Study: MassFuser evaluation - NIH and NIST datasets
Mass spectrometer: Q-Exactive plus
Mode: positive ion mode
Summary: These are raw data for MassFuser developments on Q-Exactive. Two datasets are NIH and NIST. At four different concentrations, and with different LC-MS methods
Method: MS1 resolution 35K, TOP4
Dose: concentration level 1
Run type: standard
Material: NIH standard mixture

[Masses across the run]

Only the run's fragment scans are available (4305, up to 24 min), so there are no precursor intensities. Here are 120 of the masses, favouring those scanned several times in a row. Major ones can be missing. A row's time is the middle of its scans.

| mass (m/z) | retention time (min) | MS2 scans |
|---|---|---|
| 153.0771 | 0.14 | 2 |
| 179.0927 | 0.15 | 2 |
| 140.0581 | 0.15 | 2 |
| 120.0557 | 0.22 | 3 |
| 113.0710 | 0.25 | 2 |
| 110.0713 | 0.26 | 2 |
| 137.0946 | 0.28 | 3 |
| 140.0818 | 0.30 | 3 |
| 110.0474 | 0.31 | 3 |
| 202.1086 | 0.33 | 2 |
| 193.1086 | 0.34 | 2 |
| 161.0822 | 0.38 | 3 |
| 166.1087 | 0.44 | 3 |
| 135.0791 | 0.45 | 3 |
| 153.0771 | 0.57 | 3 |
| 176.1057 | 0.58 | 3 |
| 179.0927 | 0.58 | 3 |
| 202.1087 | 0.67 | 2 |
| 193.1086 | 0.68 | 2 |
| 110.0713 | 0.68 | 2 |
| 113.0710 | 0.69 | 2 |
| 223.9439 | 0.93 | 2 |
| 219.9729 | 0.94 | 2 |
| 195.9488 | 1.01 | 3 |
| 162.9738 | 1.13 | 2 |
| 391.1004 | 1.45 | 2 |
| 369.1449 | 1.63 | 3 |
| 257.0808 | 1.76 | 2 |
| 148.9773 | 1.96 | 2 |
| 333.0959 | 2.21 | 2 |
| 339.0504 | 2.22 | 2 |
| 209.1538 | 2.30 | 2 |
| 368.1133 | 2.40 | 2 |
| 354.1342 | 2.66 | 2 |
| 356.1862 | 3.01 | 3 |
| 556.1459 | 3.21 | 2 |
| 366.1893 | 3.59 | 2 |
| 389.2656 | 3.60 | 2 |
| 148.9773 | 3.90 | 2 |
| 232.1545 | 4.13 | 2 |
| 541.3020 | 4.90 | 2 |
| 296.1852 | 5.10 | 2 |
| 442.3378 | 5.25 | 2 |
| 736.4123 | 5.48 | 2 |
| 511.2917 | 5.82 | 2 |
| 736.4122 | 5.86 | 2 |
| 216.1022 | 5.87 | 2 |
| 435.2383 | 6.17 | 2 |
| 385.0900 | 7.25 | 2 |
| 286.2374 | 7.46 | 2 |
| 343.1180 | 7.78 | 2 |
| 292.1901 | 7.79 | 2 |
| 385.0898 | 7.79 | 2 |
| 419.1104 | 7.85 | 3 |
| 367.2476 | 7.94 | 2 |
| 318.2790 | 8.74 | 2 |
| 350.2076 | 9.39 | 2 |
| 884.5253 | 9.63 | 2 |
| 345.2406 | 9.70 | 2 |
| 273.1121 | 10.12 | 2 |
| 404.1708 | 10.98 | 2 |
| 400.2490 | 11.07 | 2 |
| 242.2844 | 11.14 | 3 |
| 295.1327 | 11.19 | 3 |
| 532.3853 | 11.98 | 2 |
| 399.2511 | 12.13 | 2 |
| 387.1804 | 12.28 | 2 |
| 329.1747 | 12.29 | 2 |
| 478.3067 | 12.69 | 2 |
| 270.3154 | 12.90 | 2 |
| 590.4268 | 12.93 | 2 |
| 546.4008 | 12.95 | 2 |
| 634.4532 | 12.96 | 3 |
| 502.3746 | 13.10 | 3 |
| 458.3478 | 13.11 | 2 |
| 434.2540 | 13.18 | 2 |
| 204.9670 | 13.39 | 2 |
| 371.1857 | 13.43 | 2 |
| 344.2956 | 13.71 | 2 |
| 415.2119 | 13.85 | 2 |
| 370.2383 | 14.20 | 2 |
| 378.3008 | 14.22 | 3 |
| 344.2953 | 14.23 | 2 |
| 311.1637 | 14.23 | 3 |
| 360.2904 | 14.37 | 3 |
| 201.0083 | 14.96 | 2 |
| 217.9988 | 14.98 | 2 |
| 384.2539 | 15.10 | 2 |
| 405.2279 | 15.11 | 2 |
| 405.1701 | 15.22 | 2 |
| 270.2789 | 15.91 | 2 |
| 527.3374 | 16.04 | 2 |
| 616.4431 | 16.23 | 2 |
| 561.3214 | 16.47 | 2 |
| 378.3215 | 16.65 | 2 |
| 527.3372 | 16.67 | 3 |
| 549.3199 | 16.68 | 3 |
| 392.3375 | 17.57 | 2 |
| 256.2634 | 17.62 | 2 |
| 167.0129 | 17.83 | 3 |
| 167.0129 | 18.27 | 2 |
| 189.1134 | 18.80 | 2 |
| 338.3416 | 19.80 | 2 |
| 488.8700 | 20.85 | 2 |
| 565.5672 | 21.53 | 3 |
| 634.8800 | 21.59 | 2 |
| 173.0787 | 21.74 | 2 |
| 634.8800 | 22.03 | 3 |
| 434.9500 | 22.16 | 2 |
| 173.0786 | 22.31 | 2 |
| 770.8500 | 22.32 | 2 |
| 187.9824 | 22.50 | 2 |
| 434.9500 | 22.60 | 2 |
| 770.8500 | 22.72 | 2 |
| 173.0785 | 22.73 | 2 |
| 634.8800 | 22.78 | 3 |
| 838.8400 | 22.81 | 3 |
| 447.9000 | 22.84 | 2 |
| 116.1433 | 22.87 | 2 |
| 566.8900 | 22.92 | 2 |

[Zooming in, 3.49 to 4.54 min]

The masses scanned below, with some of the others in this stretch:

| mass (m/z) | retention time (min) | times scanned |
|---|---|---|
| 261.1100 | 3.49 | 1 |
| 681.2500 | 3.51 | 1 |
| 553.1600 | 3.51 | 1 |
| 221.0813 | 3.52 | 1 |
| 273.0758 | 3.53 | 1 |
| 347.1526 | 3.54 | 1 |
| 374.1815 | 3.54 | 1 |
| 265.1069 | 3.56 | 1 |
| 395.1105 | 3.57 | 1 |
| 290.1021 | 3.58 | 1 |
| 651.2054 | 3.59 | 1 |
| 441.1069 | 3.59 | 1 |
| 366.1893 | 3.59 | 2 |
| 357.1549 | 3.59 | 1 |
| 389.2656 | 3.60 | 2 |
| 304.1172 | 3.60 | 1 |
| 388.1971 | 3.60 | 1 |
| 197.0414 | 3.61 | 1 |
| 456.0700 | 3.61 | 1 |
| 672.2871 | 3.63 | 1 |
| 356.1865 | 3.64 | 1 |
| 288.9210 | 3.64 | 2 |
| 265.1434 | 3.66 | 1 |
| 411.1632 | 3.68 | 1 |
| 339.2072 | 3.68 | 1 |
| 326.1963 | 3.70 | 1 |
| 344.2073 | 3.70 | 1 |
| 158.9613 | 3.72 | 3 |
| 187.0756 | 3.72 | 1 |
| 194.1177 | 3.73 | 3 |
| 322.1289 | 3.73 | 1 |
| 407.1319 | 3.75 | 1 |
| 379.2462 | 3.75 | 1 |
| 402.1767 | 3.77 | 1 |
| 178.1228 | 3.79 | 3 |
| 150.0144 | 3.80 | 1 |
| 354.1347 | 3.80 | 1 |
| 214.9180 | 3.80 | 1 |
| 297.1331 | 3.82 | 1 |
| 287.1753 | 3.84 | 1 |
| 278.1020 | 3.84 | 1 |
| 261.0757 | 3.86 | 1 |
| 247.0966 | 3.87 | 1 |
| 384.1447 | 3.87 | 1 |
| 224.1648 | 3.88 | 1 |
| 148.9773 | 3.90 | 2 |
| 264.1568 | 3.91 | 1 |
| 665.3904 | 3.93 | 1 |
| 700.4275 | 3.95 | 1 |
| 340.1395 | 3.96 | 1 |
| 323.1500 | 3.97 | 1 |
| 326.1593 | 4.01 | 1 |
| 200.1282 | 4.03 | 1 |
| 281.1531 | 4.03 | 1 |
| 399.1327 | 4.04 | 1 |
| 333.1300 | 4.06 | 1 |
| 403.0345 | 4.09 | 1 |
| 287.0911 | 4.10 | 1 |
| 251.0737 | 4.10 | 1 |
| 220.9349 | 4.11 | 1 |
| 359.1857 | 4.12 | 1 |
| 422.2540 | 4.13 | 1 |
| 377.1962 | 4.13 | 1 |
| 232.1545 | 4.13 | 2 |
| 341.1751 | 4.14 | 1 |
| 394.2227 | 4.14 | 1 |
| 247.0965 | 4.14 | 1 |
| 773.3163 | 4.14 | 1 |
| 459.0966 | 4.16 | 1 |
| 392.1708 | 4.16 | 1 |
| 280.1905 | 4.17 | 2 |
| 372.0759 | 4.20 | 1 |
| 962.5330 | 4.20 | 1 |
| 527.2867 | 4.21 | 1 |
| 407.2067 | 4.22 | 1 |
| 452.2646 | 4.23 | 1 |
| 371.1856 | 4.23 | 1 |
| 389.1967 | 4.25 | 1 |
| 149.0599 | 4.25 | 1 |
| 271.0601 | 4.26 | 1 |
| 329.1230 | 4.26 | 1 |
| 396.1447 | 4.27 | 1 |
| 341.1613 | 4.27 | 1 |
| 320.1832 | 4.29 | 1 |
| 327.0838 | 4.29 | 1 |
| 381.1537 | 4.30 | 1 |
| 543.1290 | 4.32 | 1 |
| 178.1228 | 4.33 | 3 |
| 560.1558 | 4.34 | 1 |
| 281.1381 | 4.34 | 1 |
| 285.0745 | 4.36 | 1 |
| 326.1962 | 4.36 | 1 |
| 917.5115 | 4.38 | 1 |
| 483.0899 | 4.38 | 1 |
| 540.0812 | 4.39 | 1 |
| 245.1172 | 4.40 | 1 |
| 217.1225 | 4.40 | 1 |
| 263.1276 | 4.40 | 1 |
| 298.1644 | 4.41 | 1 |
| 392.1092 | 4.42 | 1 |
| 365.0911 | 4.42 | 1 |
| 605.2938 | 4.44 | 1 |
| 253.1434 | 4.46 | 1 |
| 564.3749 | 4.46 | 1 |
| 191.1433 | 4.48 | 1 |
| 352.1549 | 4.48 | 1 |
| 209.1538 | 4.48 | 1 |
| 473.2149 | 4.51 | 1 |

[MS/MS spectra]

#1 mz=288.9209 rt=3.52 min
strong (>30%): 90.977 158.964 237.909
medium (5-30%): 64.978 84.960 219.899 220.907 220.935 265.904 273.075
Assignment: Likely inorganic or metal-containing ion. Confidence 0.80.

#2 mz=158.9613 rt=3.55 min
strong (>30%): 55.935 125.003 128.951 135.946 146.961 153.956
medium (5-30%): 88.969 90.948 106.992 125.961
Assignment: Likely salt cluster ion. Confidence 0.80.

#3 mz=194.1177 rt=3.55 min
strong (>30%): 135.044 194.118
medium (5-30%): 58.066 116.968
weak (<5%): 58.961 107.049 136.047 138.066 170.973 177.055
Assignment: The ion is C11H16NO2+. This scan alone may not settle the call. Confidence 0.97.
Peak formulas, by exact mass: 194.118: C11H16NO2+ precursor; 135.044: C8H7O2+ loss of C3H9N; 107.049: C7H7O+ loss of C4H9NO; 58.066: C3H8N+
Candidates, with the chance of each: (3-carboxyphenyl)methyl-trimethylazanium, C[N+](C)(C)Cc1cccc(C(=O)O)c1 as [M]+: 32%; (4-carboxyphenyl)methyl-trimethylazanium, C[N+](C)(C)Cc1ccc(C(=O)O)cc1 as [M]+: 19%; 1,3-Benzodioxolylbutanamine, CCC(N)Cc1ccc2c(c1)OCO2 as [M+H]+: 4%; something else: 45%

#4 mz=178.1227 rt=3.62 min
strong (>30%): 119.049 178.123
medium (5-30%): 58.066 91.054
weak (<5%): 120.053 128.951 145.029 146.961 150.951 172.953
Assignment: The ion is C11H16NO+. Confidence 1.00.
Peak formulas, by exact mass: 178.123: C11H16NO+ precursor; 119.049: C8H7O+ loss of C3H9N; 91.054: C7H7+ loss of C4H9NO; 58.066: C3H8N+
Candidates for C11H16NO [M]+, with the chance of each: (3-formylphenyl)methyl-trimethylazanium, C[N+](C)(C)Cc1cccc(C=O)c1: 34%; (2-formylphenyl)methyl-trimethylazanium, C[N+](C)(C)Cc1ccccc1C=O: 27%; trimethyl(phenacyl)azanium, C[N+](C)(C)CC(=O)c1ccccc1: 16%; (4-formylphenyl)methyl-trimethylazanium, C[N+](C)(C)Cc1ccc(C=O)cc1: 4%; something else: 19%

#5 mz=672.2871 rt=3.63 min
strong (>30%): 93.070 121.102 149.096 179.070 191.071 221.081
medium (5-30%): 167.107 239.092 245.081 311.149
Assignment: Ranked ion formulas (unconfirmed): C31H46NO15+, score 0.85. Top candidate: [M+NH4]+ of C31H42O15. If C31H46NO15+: fragment formulas: 311.149 C16H23O6+, 245.081 C14H13O4+, 239.092 C12H15O5+, 221.081 C12H13O4+, 191.071 C11H11O3+, 179.070 C10H11O3+, 167.107 C10H15O2+, 149.096 C10H13O+, 121.102 C9H13+, 93.070 C7H9+. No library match.

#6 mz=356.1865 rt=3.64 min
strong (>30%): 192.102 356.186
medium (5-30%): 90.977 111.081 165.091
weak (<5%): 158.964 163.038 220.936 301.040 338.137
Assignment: The ion is C21H26NO4+. Confidence 1.00. Likely class: Protoberberine alkaloids and derivatives.
Peak formulas, by exact mass: 356.186: C21H26NO4+ precursor; 192.102: C11H14NO2+; 165.091: C10H13O2+; 111.081: C7H11O+

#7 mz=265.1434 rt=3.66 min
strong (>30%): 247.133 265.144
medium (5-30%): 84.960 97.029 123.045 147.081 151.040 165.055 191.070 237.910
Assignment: The ion is C15H21O4+. Confidence 1.00.
Peak formulas, by exact mass: 265.144: C15H21O4+ precursor; 247.133: C15H19O3+ loss of H2O; 191.070: C11H11O3+ loss of C4H10O; 165.055: C9H9O3+; 151.040: C8H7O3+; 147.081: C10H11O+; 123.045: C7H7O2+; 97.029: C5H5O2+

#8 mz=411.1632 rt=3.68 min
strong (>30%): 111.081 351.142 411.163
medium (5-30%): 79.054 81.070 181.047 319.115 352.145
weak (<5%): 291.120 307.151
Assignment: Likely formula C18H28O9 ([M+Na]+, ion C18H28NaO9+). Confidence 0.99.
Peak formulas, by exact mass: 411.163: C18H28NaO9+ precursor; 351.142: C16H24NaO7+ loss of C2H4O2; 319.115: C15H20NaO6+ loss of C3H8O3; 181.047: C7H10NaO4+; 111.081: C7H11O+; 81.070: C6H9+; 79.054: C6H7+

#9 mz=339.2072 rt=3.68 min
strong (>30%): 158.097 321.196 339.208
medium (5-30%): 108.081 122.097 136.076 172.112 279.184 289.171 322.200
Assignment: Likely formula C21H26N2O2 ([M+H]+, ion C21H27N2O2+). Confidence 0.97.
Peak formulas, by exact mass: 339.208: C21H27N2O2+ precursor; 321.196: C21H25N2O+ loss of H2O; 289.171: C20H21N2+; 172.112: C12H14N+; 158.097: C11H12N+; 136.076: C8H10NO+; 122.097: C8H12N+; 108.081: C7H10N+
Candidates for C21H26N2O2 [M+H]+, with the chance of each: CC=C1CN2C3CC1C(C(O)OC)C2Cc1c3n(C)c2ccccc12 (in silico): 8%; Cn1c2c(c3ccccc31)CCC1C(CO)C3CC2N1CC3=CCO: 4%; something else: 88%

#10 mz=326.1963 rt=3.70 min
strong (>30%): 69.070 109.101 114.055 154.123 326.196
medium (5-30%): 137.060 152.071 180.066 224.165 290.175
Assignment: The ion is C17H28NO5+. Confidence 1.00.
Peak formulas, by exact mass: 326.196: C17H28NO5+ precursor; 290.175: C17H24NO3+ loss of 2 H2O; 224.165: C13H22NO2+; 180.066: C9H10NO3+; 154.123: C9H16NO+; 152.071: C8H10NO2+; 137.060: C8H9O2+; 114.055: C5H8NO2+; 109.101: C8H13+; 69.070: C5H9+

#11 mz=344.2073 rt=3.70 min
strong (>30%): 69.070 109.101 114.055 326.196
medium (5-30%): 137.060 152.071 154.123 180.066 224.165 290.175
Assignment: C17H29NO6, seen as [M+H]+. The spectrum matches 3-hydroxy-6-[[(E)-3-hydroxy-2,4-dimethylhept-4-enoyl]amino]-2,4-dimethyl-5-oxohexanoic acid, CCC=C(C)C(O)C(C)C(=O)NCC(=O)C(C)C(O)C(C)C(=O)O (MSI level 2).
Peak formulas, by exact mass: 326.196: C17H28NO5+ loss of H2O; 290.175: C17H24NO3+ loss of 3 H2O; 224.165: C13H22NO2+; 180.066: C9H10NO3+; 154.123: C9H16NO+; 152.071: C8H10NO2+; 137.060: C8H9O2+; 114.055: C5H8NO2+; 109.101: C8H13+; 69.070: C5H9+ from *C(C)=CCC

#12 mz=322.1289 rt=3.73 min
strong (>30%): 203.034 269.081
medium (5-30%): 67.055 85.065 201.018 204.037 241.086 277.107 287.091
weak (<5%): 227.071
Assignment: C16H16O6, seen as [M+NH4]+. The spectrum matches Heraclenol, CC(C)(O)C(O)COc1c2occc2cc2ccc(=O)oc12 (MSI level 2). Alternative with the same formula: Oxypeucedanin (CC(C)(O)C(O)COc1c2ccoc2cc2oc(=O)ccc12). Belongs to Phenylpropanoids and polyketides / Coumarins and derivatives.
Peak formulas, by exact mass: 287.091: C16H15O5+ loss of H2O + NH3; 269.081: C16H13O4+ loss of 2 H2O + NH3; 241.086: C15H13O3+; 227.071: C14H11O3+; 203.034: C11H7O4+; 85.065: C5H9O+; 67.055: C5H7+

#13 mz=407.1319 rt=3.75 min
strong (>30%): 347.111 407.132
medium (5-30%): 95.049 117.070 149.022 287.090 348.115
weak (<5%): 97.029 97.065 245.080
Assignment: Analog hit: [(E)-3-acetyloxy-6,7-dihydroxy-7-(6-oxo-2,3-dihydropyran-2-yl)hept-4-en-2-yl] acetate | CC(=O)OC(C)C(C=CC(O)C(O)C1CC=CC(=O)O1)OC(C)=O | [M+Na]+ | delta +42.0106 | +C2H2O. So [M+Na]+ of C18H24O9. Suggests an acetyl group added. The scaffold is a hypothesis.
Peak formulas, by exact mass: 407.132: C18H24NaO9+ precursor; 347.111: C16H20NaO7+ loss of C2H4O2; 287.090: C14H16NaO5+; 245.080: C12H14NaO4+; 149.022: C6H6NaO3+; 117.070: C9H9+; 97.065: C6H9O+; 97.029: C5H5O2+; 95.049: C6H7O+

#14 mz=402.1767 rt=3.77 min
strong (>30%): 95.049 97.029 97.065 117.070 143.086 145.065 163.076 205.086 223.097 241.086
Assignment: Comes out with scan 13, and the two masses fit one molecule, C18H24O9, as [M+Na]+ there and [M+NH4]+ here. So this ion is probably C18H28NO9+.
Peak formulas, by exact mass: 223.097: C12H15O4+; 205.086: C12H13O3+; 163.076: C10H11O2+; 145.065: C10H9O+; 143.086: C11H11+; 117.070: C9H9+; 97.065: C6H9O+; 97.029: C5H5O2+; 95.049: C6H7O+

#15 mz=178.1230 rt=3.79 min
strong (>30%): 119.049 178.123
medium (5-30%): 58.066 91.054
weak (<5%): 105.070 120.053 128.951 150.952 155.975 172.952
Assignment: The ion is C11H16NO+. Confidence 1.00.
Peak formulas, by exact mass: 178.123: C11H16NO+ precursor; 119.049: C8H7O+ loss of C3H9N; 105.070: C8H9+ loss of C3H7NO; 91.054: C7H7+ loss of C4H9NO; 58.066: C3H8N+
Candidates for C11H16NO [M]+, with the chance of each: (3-formylphenyl)methyl-trimethylazanium, C[N+](C)(C)Cc1cccc(C=O)c1: 34%; (2-formylphenyl)methyl-trimethylazanium, C[N+](C)(C)Cc1ccccc1C=O: 27%; trimethyl(phenacyl)azanium, C[N+](C)(C)CC(=O)c1ccccc1: 16%; (4-formylphenyl)methyl-trimethylazanium, C[N+](C)(C)Cc1ccc(C=O)cc1: 4%; something else: 19%

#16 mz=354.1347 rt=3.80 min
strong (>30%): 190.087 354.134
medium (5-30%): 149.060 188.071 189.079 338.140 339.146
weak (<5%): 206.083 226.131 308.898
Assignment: The ion is C20H20NO5+. Confidence 1.00.
Peak formulas, by exact mass: 354.134: C20H20NO5+ precursor; 190.087: C11H12NO2+; 189.079: C11H11NO2+•; 188.071: C11H10NO2+; 149.060: C9H9O2+

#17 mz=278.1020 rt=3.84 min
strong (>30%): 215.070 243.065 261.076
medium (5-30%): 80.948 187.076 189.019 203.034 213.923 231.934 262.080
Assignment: The ion is C14H16NO5+. Confidence 0.92.
Peak formulas, by exact mass: 261.076: C14H13O5+ loss of NH3; 243.065: C14H11O4+ loss of H2O + NH3; 215.070: C13H11O3+ loss of CH5NO2; 203.034: C11H7O4+ loss of C3H9NO; 187.076: C12H11O2+ loss of C2H5NO3

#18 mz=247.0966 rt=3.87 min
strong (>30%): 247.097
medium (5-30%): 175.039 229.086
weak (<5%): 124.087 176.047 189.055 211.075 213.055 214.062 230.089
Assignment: C14H14O4, seen as [M+H]+. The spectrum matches Marmesin, CC(C)(O)C1Cc2cc3ccc(=O)oc3cc2O1 (MSI level 2).
Peak formulas, by exact mass: 247.097: C14H15O4+ precursor; 229.086: C14H13O3+ loss of H2O; 211.075: C14H11O2+ loss of 2 H2O; 175.039: C10H7O3+ loss of C4H8O

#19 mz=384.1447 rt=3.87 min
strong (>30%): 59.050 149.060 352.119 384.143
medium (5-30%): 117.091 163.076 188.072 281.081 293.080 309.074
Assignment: Likely formula C21H21NO6 ([M+H]+, ion C21H22NO6+). Confidence 0.99.
Peak formulas, by exact mass: 384.143: C21H22NO6+ precursor; 352.119: C20H18NO5+ loss of CH4O; 281.081: C17H13O4+; 188.072: C11H10NO2+; 163.076: C10H11O2+; 149.060: C9H9O2+; 117.091: C6H13O2+; 59.050: C3H7O+
Candidates for C21H21NO6 [M+H]+, with the chance of each: COC1OC(C2c3cc4c(cc3CCN2C)OCO4)c2ccc3c(c21)OCO3: 11%; COC1OC2(Cc3ccc4c(c31)OCO4)c1cc3c(cc1CCN2C)OCO3: 9%; Rhoeadine, COC1OC2c3cc4c(cc3CCN(C)C2c2ccc3c(c21)OCO3)OCO4: 7%; something else: 73%

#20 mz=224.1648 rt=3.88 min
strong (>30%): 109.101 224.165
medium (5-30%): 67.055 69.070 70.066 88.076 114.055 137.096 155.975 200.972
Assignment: The ion is C13H22NO2+. Confidence 0.98.
Peak formulas, by exact mass: 224.165: C13H22NO2+ precursor; 137.096: C9H13O+ loss of C4H9NO; 114.055: C5H8NO2+; 109.101: C8H13+; 88.076: C4H10NO+; 70.066: C4H8N+; 69.070: C5H9+; 67.055: C5H7+

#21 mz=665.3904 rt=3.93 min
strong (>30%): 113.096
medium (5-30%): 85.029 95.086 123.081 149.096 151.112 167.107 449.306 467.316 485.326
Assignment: The ion is C36H57O11+. Confidence 1.00. Likely class: Steroids and steroid derivatives.
Peak formulas, by exact mass: 485.326: C30H45O5+; 467.316: C30H43O4+; 167.107: C10H15O2+; 151.112: C10H15O+; 149.096: C10H13O+; 123.081: C8H11O+; 113.096: C7H13O+; 95.086: C7H11+; 85.029: C4H5O2+

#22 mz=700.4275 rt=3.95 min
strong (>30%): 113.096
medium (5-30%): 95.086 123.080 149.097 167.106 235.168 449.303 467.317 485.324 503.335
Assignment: Likely formula C36H58O12 ([M+NH4]+, ion C36H62NO12+). Confidence 0.97. Likely class: Steroids and steroid derivatives.
Peak formulas, by exact mass: 503.335: C30H47O6+; 167.106: C10H15O2+; 149.097: C10H13O+; 123.080: C8H11O+; 113.096: C7H13O+; 95.086: C7H11+

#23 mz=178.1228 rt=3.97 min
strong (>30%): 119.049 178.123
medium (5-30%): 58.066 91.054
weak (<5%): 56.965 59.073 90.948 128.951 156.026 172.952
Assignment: The ion is C11H16NO+. Confidence 1.00.
Peak formulas, by exact mass: 178.123: C11H16NO+ precursor; 119.049: C8H7O+ loss of C3H9N; 91.054: C7H7+ loss of C4H9NO; 58.066: C3H8N+
Candidates for C11H16NO [M]+, with the chance of each: (3-formylphenyl)methyl-trimethylazanium, C[N+](C)(C)Cc1cccc(C=O)c1: 18%; (2-formylphenyl)methyl-trimethylazanium, C[N+](C)(C)Cc1ccccc1C=O: 18%; trimethyl(phenacyl)azanium, C[N+](C)(C)CC(=O)c1ccccc1: 16%; (4-formylphenyl)methyl-trimethylazanium, C[N+](C)(C)Cc1ccc(C=O)cc1: 4%; something else: 44%

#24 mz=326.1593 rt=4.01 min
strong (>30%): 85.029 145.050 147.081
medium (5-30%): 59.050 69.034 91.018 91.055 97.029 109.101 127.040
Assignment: Likely formula C16H20O6 ([M+NH4]+, ion C16H24NO6+). Confidence 0.98.
Peak formulas, by exact mass: 147.081: C10H11O+; 145.050: C6H9O4+; 127.040: C6H7O3+; 109.101: C8H13+; 97.029: C5H5O2+; 91.055: C7H7+; 85.029: C4H5O2+; 69.034: C4H5O+; 59.050: C3H7O+
Candidates for C16H20O6 [M+NH4]+, with the chance of each: 4,6,8-Decatriynyl beta-glucopyranoside, CC#CC#CC#CCCCOC1OC(CO)C(O)C(O)C1O: 46%; something else: 54%

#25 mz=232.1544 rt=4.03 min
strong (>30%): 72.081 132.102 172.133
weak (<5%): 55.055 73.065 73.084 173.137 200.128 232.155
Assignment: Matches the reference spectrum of methyl 2-[(2-hydroxy-3-methylbutanoyl)amino]-3-methylbutanoate [IIN-based: Match]. Formula C11H21NO4, ion [M+H]+, structure COC(=O)C(NC(=O)C(O)C(C)C)C(C)C. Compound class: Organic acids and derivatives / Carboxylic acids and derivatives.
Peak formulas, by exact mass: 232.155: C11H22NO4+ precursor; 200.128: C10H18NO3+ loss of CH4O; 172.133: C9H18NO2+ from *C(NC(=O)C(O)C(C)C)C(C)C; 132.102: C6H14NO2+ from *NC(C(=O)OC)C(C)C; 73.065: C4H9O+ from *C(O)C(C)C; 72.081: C4H10N+ valine immonium; 55.055: C4H7+

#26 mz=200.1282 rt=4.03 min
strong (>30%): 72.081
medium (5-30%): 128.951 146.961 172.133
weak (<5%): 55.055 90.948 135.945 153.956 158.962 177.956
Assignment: The ion is C10H18NO3+. Confidence 0.99. Likely class: Carboxylic acids and derivatives.
Peak formulas, by exact mass: 172.133: C9H18NO2+ loss of CO; 72.081: C4H10N+

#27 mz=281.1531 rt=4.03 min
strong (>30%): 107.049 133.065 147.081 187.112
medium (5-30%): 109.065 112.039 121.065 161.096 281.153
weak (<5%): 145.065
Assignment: The ion is C19H21O2+. Confidence 0.98.
Peak formulas, by exact mass: 281.153: C19H21O2+ precursor; 187.112: C13H15O+ loss of C6H6O; 161.096: C11H13O+; 147.081: C10H11O+; 145.065: C10H9O+; 133.065: C9H9O+; 121.065: C8H9O+; 109.065: C7H9O+; 107.049: C7H7O+

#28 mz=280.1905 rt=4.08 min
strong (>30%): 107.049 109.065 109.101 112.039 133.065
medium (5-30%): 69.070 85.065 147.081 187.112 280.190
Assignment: Best ion formula, uncertain: C16H26NO3+. Confidence 0.54.
Peak formulas, by exact mass: 280.190: C16H26NO3+ precursor; 187.112: C13H15O+; 147.081: C10H11O+; 133.065: C9H9O+; 112.039: C5H6NO2+; 109.101: C8H13+; 109.065: C7H9O+; 107.049: C7H7O+; 85.065: C5H9O+; 69.070: C5H9+

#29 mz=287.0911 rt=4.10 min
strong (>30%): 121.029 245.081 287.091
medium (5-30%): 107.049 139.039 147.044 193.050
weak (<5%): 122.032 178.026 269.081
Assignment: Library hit: licochalcone B; C16H14O5; [M+H]+; COc1c(C=CC(=O)c2ccc(O)cc2)ccc(O)c1O. No standard was run, so an isomer is possible. Compound class: Phenylpropanoids and polyketides / Linear 1,3-diarylpropanoids.
Peak formulas, by exact mass: 287.091: C16H15O5+ precursor; 269.081: C16H13O4+ loss of H2O; 245.081: C14H13O4+ loss of C2H2O; 193.050: C10H9O4+ from *C(=O)C=Cc1ccc(O)c(O)c1OC; 147.044: C9H7O2+ coumaroyl acylium; 139.039: C7H7O3+ from *c1ccc(O)c(O)c1OC; 121.029: C7H5O2+ from *C(=O)c1ccc(O)cc1; 107.049: C7H7O+

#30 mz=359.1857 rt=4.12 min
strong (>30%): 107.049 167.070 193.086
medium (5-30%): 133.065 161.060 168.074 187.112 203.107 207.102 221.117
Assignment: [M+H-H2O]+ of C21H28O6; best candidate, uncertain: Diarylcomosol III, COc1cc(CCC(O)CC(O)CCc2ccc(O)cc2)cc(OC)c1O. Confidence 0.68. Likely class: Diarylheptanoids.
Peak formulas, by exact mass: 221.117: C13H17O3+; 207.102: C12H15O3+; 203.107: C13H15O2+; 193.086: C11H13O3+; 187.112: C13H15O+; 167.070: C9H11O3+; 161.060: C10H9O2+; 133.065: C9H9O+; 107.049: C7H7O+
Candidates for C21H28O6 [M+H-H2O]+, with the chance of each: Diarylcomosol III, COc1cc(CCC(O)CC(O)CCc2ccc(O)cc2)cc(OC)c1O: 68%; something else: 32%

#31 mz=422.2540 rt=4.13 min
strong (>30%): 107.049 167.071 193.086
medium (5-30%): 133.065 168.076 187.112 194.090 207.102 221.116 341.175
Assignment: Likely formula C23H32O6 ([M+NH4]+, ion C23H36NO6+). Confidence 0.98.
Peak formulas, by exact mass: 341.175: C21H25O4+; 221.116: C13H17O3+; 207.102: C12H15O3+; 193.086: C11H13O3+; 187.112: C13H15O+; 167.071: C9H11O3+; 133.065: C9H9O+; 107.049: C7H7O+

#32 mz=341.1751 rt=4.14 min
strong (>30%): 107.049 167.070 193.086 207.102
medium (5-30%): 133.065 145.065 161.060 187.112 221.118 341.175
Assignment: Appears at about the same time as scan 30, and the two masses fit one molecule, C21H28O6, as [M+H-H2O]+ there and [M+H-2H2O]+ here. The ion is then C21H25O4+.
Peak formulas, by exact mass: 341.175: C21H25O4+ precursor; 221.118: C13H17O3+; 207.102: C12H15O3+; 193.086: C11H13O3+; 187.112: C13H15O+; 167.070: C9H11O3+; 161.060: C10H9O2+; 145.065: C10H9O+; 133.065: C9H9O+; 107.049: C7H7O+

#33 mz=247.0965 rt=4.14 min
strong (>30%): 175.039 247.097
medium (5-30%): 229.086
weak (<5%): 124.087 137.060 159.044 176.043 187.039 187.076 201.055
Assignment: Likely formula C14H14O4 ([M+H]+, ion C14H15O4+). Confidence 0.98. Likely class: Coumarins and derivatives.
Peak formulas, by exact mass: 247.097: C14H15O4+ precursor; 229.086: C14H13O3+ loss of H2O; 201.055: C12H9O3+ loss of C2H6O; 187.076: C12H11O2+ loss of C2H4O2; 187.039: C11H7O3+ loss of C3H8O; 175.039: C10H7O3+ loss of C4H8O; 159.044: C10H7O2+ loss of C4H8O2
Candidates for C14H14O4 [M+H]+, with the chance of each: CC1(C)Oc2ccc3ccc(=O)oc3c2CC1O: 28%; columbianetin, CC(C)(O)C1Cc2c(ccc3ccc(=O)oc23)O1: 14%; CC1(CO)CCc2c(ccc3ccc(=O)oc23)O1: 11%; CC(CO)C1Cc2c(ccc3ccc(=O)oc23)O1 (in silico): 8%; CC1(C)OC1Cc1c(O)ccc2ccc(=O)oc12: 3%; something else: 36%

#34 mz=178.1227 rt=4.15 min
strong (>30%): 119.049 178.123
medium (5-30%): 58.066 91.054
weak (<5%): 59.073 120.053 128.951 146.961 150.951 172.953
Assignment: The ion is C11H16NO+. Confidence 1.00.
Peak formulas, by exact mass: 178.123: C11H16NO+ precursor; 119.049: C8H7O+ loss of C3H9N; 91.054: C7H7+ loss of C4H9NO; 58.066: C3H8N+
Candidates for C11H16NO [M]+, with the chance of each: (3-formylphenyl)methyl-trimethylazanium, C[N+](C)(C)Cc1cccc(C=O)c1: 34%; (2-formylphenyl)methyl-trimethylazanium, C[N+](C)(C)Cc1ccccc1C=O: 27%; trimethyl(phenacyl)azanium, C[N+](C)(C)CC(=O)c1ccccc1: 16%; (4-formylphenyl)methyl-trimethylazanium, C[N+](C)(C)Cc1ccc(C=O)cc1: 4%; something else: 19%

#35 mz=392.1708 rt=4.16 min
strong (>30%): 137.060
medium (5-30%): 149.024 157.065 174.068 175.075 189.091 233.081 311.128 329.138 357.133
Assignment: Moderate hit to Nortrachelogenin, COc1cc(CC2(O)C(=O)OCC2Cc2ccc(O)c(OC)c2)ccc1O; C20H22O7 as [M+NH4]+. The formula is firmer than the structure. Class: Lignans, neolignans and related compounds > Furanoid lignans.
Peak formulas, by exact mass: 357.133: C20H21O6+ loss of H2O + NH3; 329.138: C19H21O5+ loss of CH5NO2; 311.128: C19H19O4+; 233.081: C13H13O4+; 189.091: C12H13O2+; 175.075: C11H11O2+; 157.065: C11H9O+; 137.060: C8H9O2+

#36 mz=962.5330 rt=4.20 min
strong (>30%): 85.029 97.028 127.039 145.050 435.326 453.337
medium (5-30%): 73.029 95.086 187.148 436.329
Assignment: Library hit: CC(=CCCC(C)C1CC(O)C2(C)C3CCC4C(C)(C)C(OC5OC(COC6OCC(O)C(O)C6O)C(O)C(O)C5O)CCC45CC35CC(O)C12C)C(=O)OC1OC(CO)C(O)C(O)C1O; C47H76O19; [M+NH4]+. Stereochemistry is not determined.
Peak formulas, by exact mass: 453.337: C30H45O3+; 435.326: C30H43O2+; 187.148: C14H19+; 145.050: C6H9O4+; 127.039: C6H7O3+; 97.028: C5H5O2+; 95.086: C7H11+; 85.029: C4H5O2+; 73.029: C3H5O2+

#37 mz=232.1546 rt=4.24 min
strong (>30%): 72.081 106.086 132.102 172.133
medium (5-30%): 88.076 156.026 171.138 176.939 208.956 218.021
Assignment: Level 3: C11H21NO4 | [M+H]+ | methyl 2-[(2-hydroxy-3-methylbutanoyl)amino]-3-methylbutanoate [IIN-based: Match] or isomer | COC(=O)C(NC(=O)C(O)C(C)C)C(C)C. Belongs to Carboxylic acids and derivatives.
Peak formulas, by exact mass: 172.133: C9H18NO2+ loss of C2H4O2; 132.102: C6H14NO2+; 72.081: C4H10N+

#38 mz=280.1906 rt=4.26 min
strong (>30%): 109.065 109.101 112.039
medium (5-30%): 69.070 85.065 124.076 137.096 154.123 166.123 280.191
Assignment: Best ion formula, uncertain: C16H26NO3+. Confidence 0.54.
Peak formulas, by exact mass: 280.191: C16H26NO3+ precursor; 166.123: C10H16NO+; 154.123: C9H16NO+; 137.096: C9H13O+; 124.076: C7H10NO+; 112.039: C5H6NO2+; 109.101: C8H13+; 109.065: C7H9O+; 85.065: C5H9O+; 69.070: C5H9+

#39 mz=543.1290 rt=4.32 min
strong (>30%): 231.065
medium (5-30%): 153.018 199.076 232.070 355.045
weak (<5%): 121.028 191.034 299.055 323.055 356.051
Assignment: C30H22O10, [M+H]+, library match (level 2). SMILES O=C1Oc2cc(O)cc(O)c2C(c2ccc(O)cc2)C1C1C(=O)Oc2cc(O)cc(O)c2C1c1ccc(O)cc1. Compound class: Phenylpropanoids and polyketides > Neoflavonoids.
Peak formulas, by exact mass: 355.045: C18H11O8+; 323.055: C18H11O6+; 299.055: C16H11O6+; 231.065: C13H11O4+; 199.076: C13H11O2+; 191.034: C10H7O4+; 153.018: C7H5O4+; 121.028: C7H5O2+

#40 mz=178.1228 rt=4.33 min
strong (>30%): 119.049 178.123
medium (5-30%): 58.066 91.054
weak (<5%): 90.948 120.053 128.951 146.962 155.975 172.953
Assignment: The ion is C11H16NO+. Confidence 1.00. Likely class: Benzene and substituted derivatives.
Peak formulas, by exact mass: 178.123: C11H16NO+ precursor; 119.049: C8H7O+ loss of C3H9N; 91.054: C7H7+ loss of C4H9NO; 58.066: C3H8N+
Candidates for C11H16NO [M]+, with the chance of each: (3-formylphenyl)methyl-trimethylazanium, C[N+](C)(C)Cc1cccc(C=O)c1: 34%; (2-formylphenyl)methyl-trimethylazanium, C[N+](C)(C)Cc1ccccc1C=O: 27%; trimethyl(phenacyl)azanium, C[N+](C)(C)CC(=O)c1ccccc1: 16%; (4-formylphenyl)methyl-trimethylazanium, C[N+](C)(C)Cc1ccc(C=O)cc1: 4%; something else: 19%

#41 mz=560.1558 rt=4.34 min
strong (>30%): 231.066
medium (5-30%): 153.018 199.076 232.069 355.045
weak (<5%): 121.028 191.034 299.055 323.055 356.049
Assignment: Elutes with scan 39, and together they fit one molecule, C30H22O10, as [M+H]+ there and [M+NH4]+ here. C30H22O10, [M+NH4]+, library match (level 2). SMILES O=C1Oc2cc(O)cc(O)c2C(c2ccc(O)cc2)C1C1C(=O)Oc2cc(O)cc(O)c2C1c1ccc(O)cc1.
Peak formulas, by exact mass: 355.045: C18H11O8+; 323.055: C18H11O6+; 299.055: C16H11O6+; 231.066: C13H11O4+; 199.076: C13H11O2+; 191.034: C10H7O4+; 153.018: C7H5O4+; 121.028: C7H5O2+

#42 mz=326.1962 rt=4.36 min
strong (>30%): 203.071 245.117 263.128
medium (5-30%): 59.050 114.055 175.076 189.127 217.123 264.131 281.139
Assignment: Likely formula C17H24O5 ([M+NH4]+, ion C17H28NO5+). Confidence 0.97. Likely class: Prenol lipids.
Peak formulas, by exact mass: 281.139: C15H21O5+ loss of C2H7N; 263.128: C15H19O4+; 245.117: C15H17O3+; 217.123: C14H17O2+; 189.127: C13H17O+; 175.076: C11H11O2+; 59.050: C3H7O+
Candidates for C17H24O5 [M+NH4]+, with the chance of each: CCOC(=O)C1=CC2C(C(C)C)CCC3(CO3)C2C(=O)OC1: 31%; something else: 69%

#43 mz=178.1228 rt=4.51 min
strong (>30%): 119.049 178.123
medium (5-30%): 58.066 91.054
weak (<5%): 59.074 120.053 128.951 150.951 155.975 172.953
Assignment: The ion is C11H16NO+. Confidence 1.00.
Peak formulas, by exact mass: 178.123: C11H16NO+ precursor; 119.049: C8H7O+ loss of C3H9N; 91.054: C7H7+ loss of C4H9NO; 58.066: C3H8N+
Candidates for C11H16NO [M]+, with the chance of each: (3-formylphenyl)methyl-trimethylazanium, C[N+](C)(C)Cc1cccc(C=O)c1: 34%; (2-formylphenyl)methyl-trimethylazanium, C[N+](C)(C)Cc1ccccc1C=O: 27%; trimethyl(phenacyl)azanium, C[N+](C)(C)CC(=O)c1ccccc1: 16%; (4-formylphenyl)methyl-trimethylazanium, C[N+](C)(C)Cc1ccc(C=O)cc1: 4%; something else: 19%

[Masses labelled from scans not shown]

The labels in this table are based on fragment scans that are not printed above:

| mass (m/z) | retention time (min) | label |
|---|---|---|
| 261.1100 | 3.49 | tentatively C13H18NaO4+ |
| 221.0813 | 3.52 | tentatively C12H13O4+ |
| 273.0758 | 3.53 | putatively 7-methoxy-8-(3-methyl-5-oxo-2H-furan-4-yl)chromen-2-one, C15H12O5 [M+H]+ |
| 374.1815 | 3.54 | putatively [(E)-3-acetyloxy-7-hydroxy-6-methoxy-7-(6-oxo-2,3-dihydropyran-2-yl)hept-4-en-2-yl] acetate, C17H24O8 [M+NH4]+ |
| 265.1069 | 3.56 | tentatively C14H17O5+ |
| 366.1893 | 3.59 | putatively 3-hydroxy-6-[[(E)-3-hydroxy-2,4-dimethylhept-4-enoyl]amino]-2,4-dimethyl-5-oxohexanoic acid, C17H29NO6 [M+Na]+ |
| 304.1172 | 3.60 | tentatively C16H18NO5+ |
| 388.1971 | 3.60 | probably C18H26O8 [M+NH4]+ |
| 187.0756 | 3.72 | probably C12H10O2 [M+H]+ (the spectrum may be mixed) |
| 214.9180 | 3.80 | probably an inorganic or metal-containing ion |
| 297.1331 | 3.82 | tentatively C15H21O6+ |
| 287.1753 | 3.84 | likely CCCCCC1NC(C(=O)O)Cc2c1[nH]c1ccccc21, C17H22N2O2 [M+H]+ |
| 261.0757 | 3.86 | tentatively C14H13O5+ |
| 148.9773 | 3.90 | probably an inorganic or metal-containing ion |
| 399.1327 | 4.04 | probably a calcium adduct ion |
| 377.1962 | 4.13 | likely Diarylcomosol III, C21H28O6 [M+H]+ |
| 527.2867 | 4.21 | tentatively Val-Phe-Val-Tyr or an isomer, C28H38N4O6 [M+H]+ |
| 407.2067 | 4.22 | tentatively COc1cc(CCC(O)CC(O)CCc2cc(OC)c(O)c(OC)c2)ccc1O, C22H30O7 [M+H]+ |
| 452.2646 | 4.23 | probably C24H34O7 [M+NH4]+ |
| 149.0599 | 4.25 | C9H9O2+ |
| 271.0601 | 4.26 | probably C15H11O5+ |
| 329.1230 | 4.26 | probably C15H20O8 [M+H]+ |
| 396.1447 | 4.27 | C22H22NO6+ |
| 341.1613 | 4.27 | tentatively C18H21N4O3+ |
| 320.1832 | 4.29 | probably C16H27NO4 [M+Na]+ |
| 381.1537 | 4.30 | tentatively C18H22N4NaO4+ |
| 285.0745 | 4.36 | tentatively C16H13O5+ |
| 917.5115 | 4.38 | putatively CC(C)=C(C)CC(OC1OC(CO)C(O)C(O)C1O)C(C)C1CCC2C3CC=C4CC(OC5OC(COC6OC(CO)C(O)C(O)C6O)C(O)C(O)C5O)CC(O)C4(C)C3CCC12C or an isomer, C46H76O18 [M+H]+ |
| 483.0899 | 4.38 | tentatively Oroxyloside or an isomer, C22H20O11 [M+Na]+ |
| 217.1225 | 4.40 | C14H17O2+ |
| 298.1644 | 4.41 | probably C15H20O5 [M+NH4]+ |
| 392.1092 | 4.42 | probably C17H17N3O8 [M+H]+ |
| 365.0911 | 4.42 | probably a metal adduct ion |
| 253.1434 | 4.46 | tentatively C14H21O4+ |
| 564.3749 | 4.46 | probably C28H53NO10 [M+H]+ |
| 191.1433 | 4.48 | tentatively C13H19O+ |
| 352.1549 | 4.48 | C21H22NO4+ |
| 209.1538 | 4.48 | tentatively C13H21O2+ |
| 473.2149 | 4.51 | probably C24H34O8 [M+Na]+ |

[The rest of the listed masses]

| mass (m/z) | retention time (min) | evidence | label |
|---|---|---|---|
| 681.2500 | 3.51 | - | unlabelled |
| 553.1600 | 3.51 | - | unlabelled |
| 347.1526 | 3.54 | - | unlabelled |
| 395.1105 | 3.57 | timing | probably [M+K]+ of the molecule that gives 374.1815 (C17H24O8) |
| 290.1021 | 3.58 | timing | probably [M+NH4]+ of the molecule that gives 273.0758 (C15H12O5) |
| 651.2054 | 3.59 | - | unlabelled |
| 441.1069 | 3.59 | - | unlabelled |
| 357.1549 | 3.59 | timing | probably [M+H]+ of the molecule that gives 374.1815 (C17H24O8) |
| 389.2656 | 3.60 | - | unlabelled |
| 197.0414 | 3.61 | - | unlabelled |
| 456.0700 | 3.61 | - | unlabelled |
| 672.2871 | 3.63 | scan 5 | unlabelled |
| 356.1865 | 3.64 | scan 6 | C21H26NO4+ |
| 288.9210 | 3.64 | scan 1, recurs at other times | probably an inorganic or metal-containing ion (perhaps background, or a peak's tail) |
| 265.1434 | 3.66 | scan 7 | C15H21O4+ |
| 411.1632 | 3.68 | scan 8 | probably C18H28O9 [M+Na]+ |
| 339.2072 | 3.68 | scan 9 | probably C21H26N2O2 [M+H]+ |
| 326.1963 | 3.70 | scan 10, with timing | probably [M+H-H2O]+ of the molecule that gives 344.2073 (C17H29NO6) |
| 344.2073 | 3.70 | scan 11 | putatively 3-hydroxy-6-[[(E)-3-hydroxy-2,4-dimethylhept-4-enoyl]amino]-2,4-dimethyl-5-oxohexanoic acid, C17H29NO6 [M+H]+ |
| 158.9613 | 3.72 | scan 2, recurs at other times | probably a salt cluster ion (perhaps background, or a peak's tail) |
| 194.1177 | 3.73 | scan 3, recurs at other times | probably C11H16NO2+ (perhaps background, or a peak's tail) |
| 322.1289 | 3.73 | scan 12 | putatively Heraclenol or an isomer, C16H16O6 [M+NH4]+ |
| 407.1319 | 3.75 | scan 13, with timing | probably [M+Na]+ of the molecule that gives 402.1767 (C18H24O9) |
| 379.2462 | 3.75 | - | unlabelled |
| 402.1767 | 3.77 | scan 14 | probably C18H24O9 [M+NH4]+ |
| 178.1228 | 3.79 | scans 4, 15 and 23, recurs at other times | C11H16NO+ (perhaps background, or a peak's tail) |
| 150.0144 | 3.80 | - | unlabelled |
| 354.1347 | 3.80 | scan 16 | C20H20NO5+ |
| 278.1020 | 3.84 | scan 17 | C14H16NO5+ |
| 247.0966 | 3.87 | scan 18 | putatively Marmesin, C14H14O4 [M+H]+ |
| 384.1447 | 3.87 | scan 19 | probably C21H21NO6 [M+H]+ |
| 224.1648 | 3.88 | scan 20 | C13H22NO2+ |
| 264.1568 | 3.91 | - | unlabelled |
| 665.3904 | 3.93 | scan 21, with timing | probably [M+H-H2O]+ of the molecule that gives 700.4275 (C36H58O12) |
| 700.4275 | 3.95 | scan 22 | probably C36H58O12 [M+NH4]+ |
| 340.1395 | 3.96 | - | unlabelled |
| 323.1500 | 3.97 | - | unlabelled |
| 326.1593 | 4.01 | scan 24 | probably C16H20O6 [M+NH4]+ |
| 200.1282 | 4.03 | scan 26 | C10H18NO3+ |
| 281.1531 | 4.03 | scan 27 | C19H21O2+ |
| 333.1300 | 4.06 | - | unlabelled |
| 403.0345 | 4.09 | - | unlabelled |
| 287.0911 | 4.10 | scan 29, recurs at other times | putatively licochalcone B, C16H14O5 [M+H]+ (perhaps background, or a peak's tail) |
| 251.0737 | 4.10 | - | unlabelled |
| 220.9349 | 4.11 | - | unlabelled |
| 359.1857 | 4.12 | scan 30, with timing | probably [M+H-H2O]+ of the molecule that gives 377.1962 (likely Diarylcomosol III) |
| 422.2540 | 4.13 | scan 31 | probably C23H32O6 [M+NH4]+ |
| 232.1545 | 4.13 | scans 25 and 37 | putatively methyl 2-[(2-hydroxy-3-methylbutanoyl)amino]-3-methylbutanoate [IIN-based: Match], C11H21NO4 [M+H]+ |
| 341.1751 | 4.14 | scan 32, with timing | probably [M+H-2H2O]+ of the molecule that gives 377.1962 (likely Diarylcomosol III) |
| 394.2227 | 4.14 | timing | probably [M+NH4]+ of the molecule that gives 377.1962 (likely Diarylcomosol III) |
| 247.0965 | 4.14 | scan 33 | probably C14H14O4 [M+H]+ |
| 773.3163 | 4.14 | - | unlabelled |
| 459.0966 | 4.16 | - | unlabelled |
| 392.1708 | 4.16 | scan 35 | tentatively Nortrachelogenin or an isomer, C20H22O7 [M+NH4]+ |
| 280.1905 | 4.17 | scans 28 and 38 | tentatively C16H26NO3+ |
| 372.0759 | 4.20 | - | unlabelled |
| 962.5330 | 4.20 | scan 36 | putatively CC(=CCCC(C)C1CC(O)C2(C)C3CCC4C(C)(C)C(OC5OC(COC6OCC(O)C(O)C6O)C(O)C(O)C5O)CCC45CC35CC(O)C12C)C(=O)OC1OC(CO)C(O)C(O)C1O or an isomer, C47H76O19 [M+NH4]+ |
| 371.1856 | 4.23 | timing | probably [M+H-2H2O]+ of the molecule that gives 407.2067 (C22H30O7) |
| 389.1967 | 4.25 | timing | probably [M+H-H2O]+ of the molecule that gives 407.2067 (C22H30O7) |
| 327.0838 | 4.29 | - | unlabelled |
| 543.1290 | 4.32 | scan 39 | putatively O=C1Oc2cc(O)cc(O)c2C(c2ccc(O)cc2)C1C1C(=O)Oc2cc(O)cc(O)c2C1c1ccc(O)cc1, C30H22O10 [M+H]+ |
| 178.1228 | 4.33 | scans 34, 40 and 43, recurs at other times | C11H16NO+ (perhaps background, or a peak's tail) |
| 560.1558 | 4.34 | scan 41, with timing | probably [M+NH4]+ of the molecule that gives 543.1290 (C30H22O10) |
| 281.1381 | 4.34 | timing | probably [M+H]+ of the molecule that gives 298.1644 (C15H20O5) |
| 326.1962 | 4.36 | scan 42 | probably C17H24O5 [M+NH4]+ |
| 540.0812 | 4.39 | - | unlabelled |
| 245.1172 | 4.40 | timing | probably [M+H-2H2O]+ of the molecule that gives 298.1644 (C15H20O5) |
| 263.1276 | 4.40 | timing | probably [M+H-H2O]+ of the molecule that gives 298.1644 (C15H20O5) |
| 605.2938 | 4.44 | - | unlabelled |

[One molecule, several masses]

- At 3.53 min, 2 masses probably come from one molecule, putatively 7-methoxy-8-(3-methyl-5-oxo-2H-furan-4-yl)chromen-2-one (C15H12O5): 273.0758 [M+H]+ and 290.1021 [M+NH4]+.
- At 3.54 min, 3 masses probably come from one molecule, putatively [(E)-3-acetyloxy-7-hydroxy-6-methoxy-7-(6-oxo-2,3-dihydropyran-2-yl)hept-4-en-2-yl] acetate (C17H24O8): 374.1815 [M+NH4]+, 357.1549 [M+H]+ and 395.1105 [M+K]+.
- At 3.70 min, 2 masses probably come from one molecule, putatively 3-hydroxy-6-[[(E)-3-hydroxy-2,4-dimethylhept-4-enoyl]amino]-2,4-dimethyl-5-oxohexanoic acid (C17H29NO6): 344.2073 [M+H]+ and 326.1963 [M+H-H2O]+.
- At 3.77 min, 2 masses probably come from one molecule, C18H24O9: 402.1767 [M+NH4]+ and 407.1319 [M+Na]+.
- At 3.95 min, 2 masses probably come from one molecule, C36H58O12: 700.4275 [M+NH4]+ and 665.3904 [M+H-H2O]+.
- At 4.13 min, 4 masses probably come from one molecule, likely Diarylcomosol III (C21H28O6): 377.1962 [M+H]+, 394.2227 [M+NH4]+, 359.1857 [M+H-H2O]+ and 341.1751 [M+H-2H2O]+.
- At 4.22 min, 3 masses probably come from one molecule, tentatively COc1cc(CCC(O)CC(O)CCc2cc(OC)c(O)c(OC)c2)ccc1O (C22H30O7): 407.2067 [M+H]+, 389.1967 [M+H-H2O]+ and 371.1856 [M+H-2H2O]+.
- At 4.32 min, 2 masses probably come from one molecule, putatively O=C1Oc2cc(O)cc(O)c2C(c2ccc(O)cc2)C1C1C(=O)Oc2cc(O)cc(O)c2C1c1ccc(O)cc1 (C30H22O10): 543.1290 [M+H]+ and 560.1558 [M+NH4]+.
- At 4.41 min, 4 masses probably come from one molecule, C15H20O5: 298.1644 [M+NH4]+, 281.1381 [M+H]+, 263.1276 [M+H-H2O]+ and 245.1172 [M+H-2H2O]+.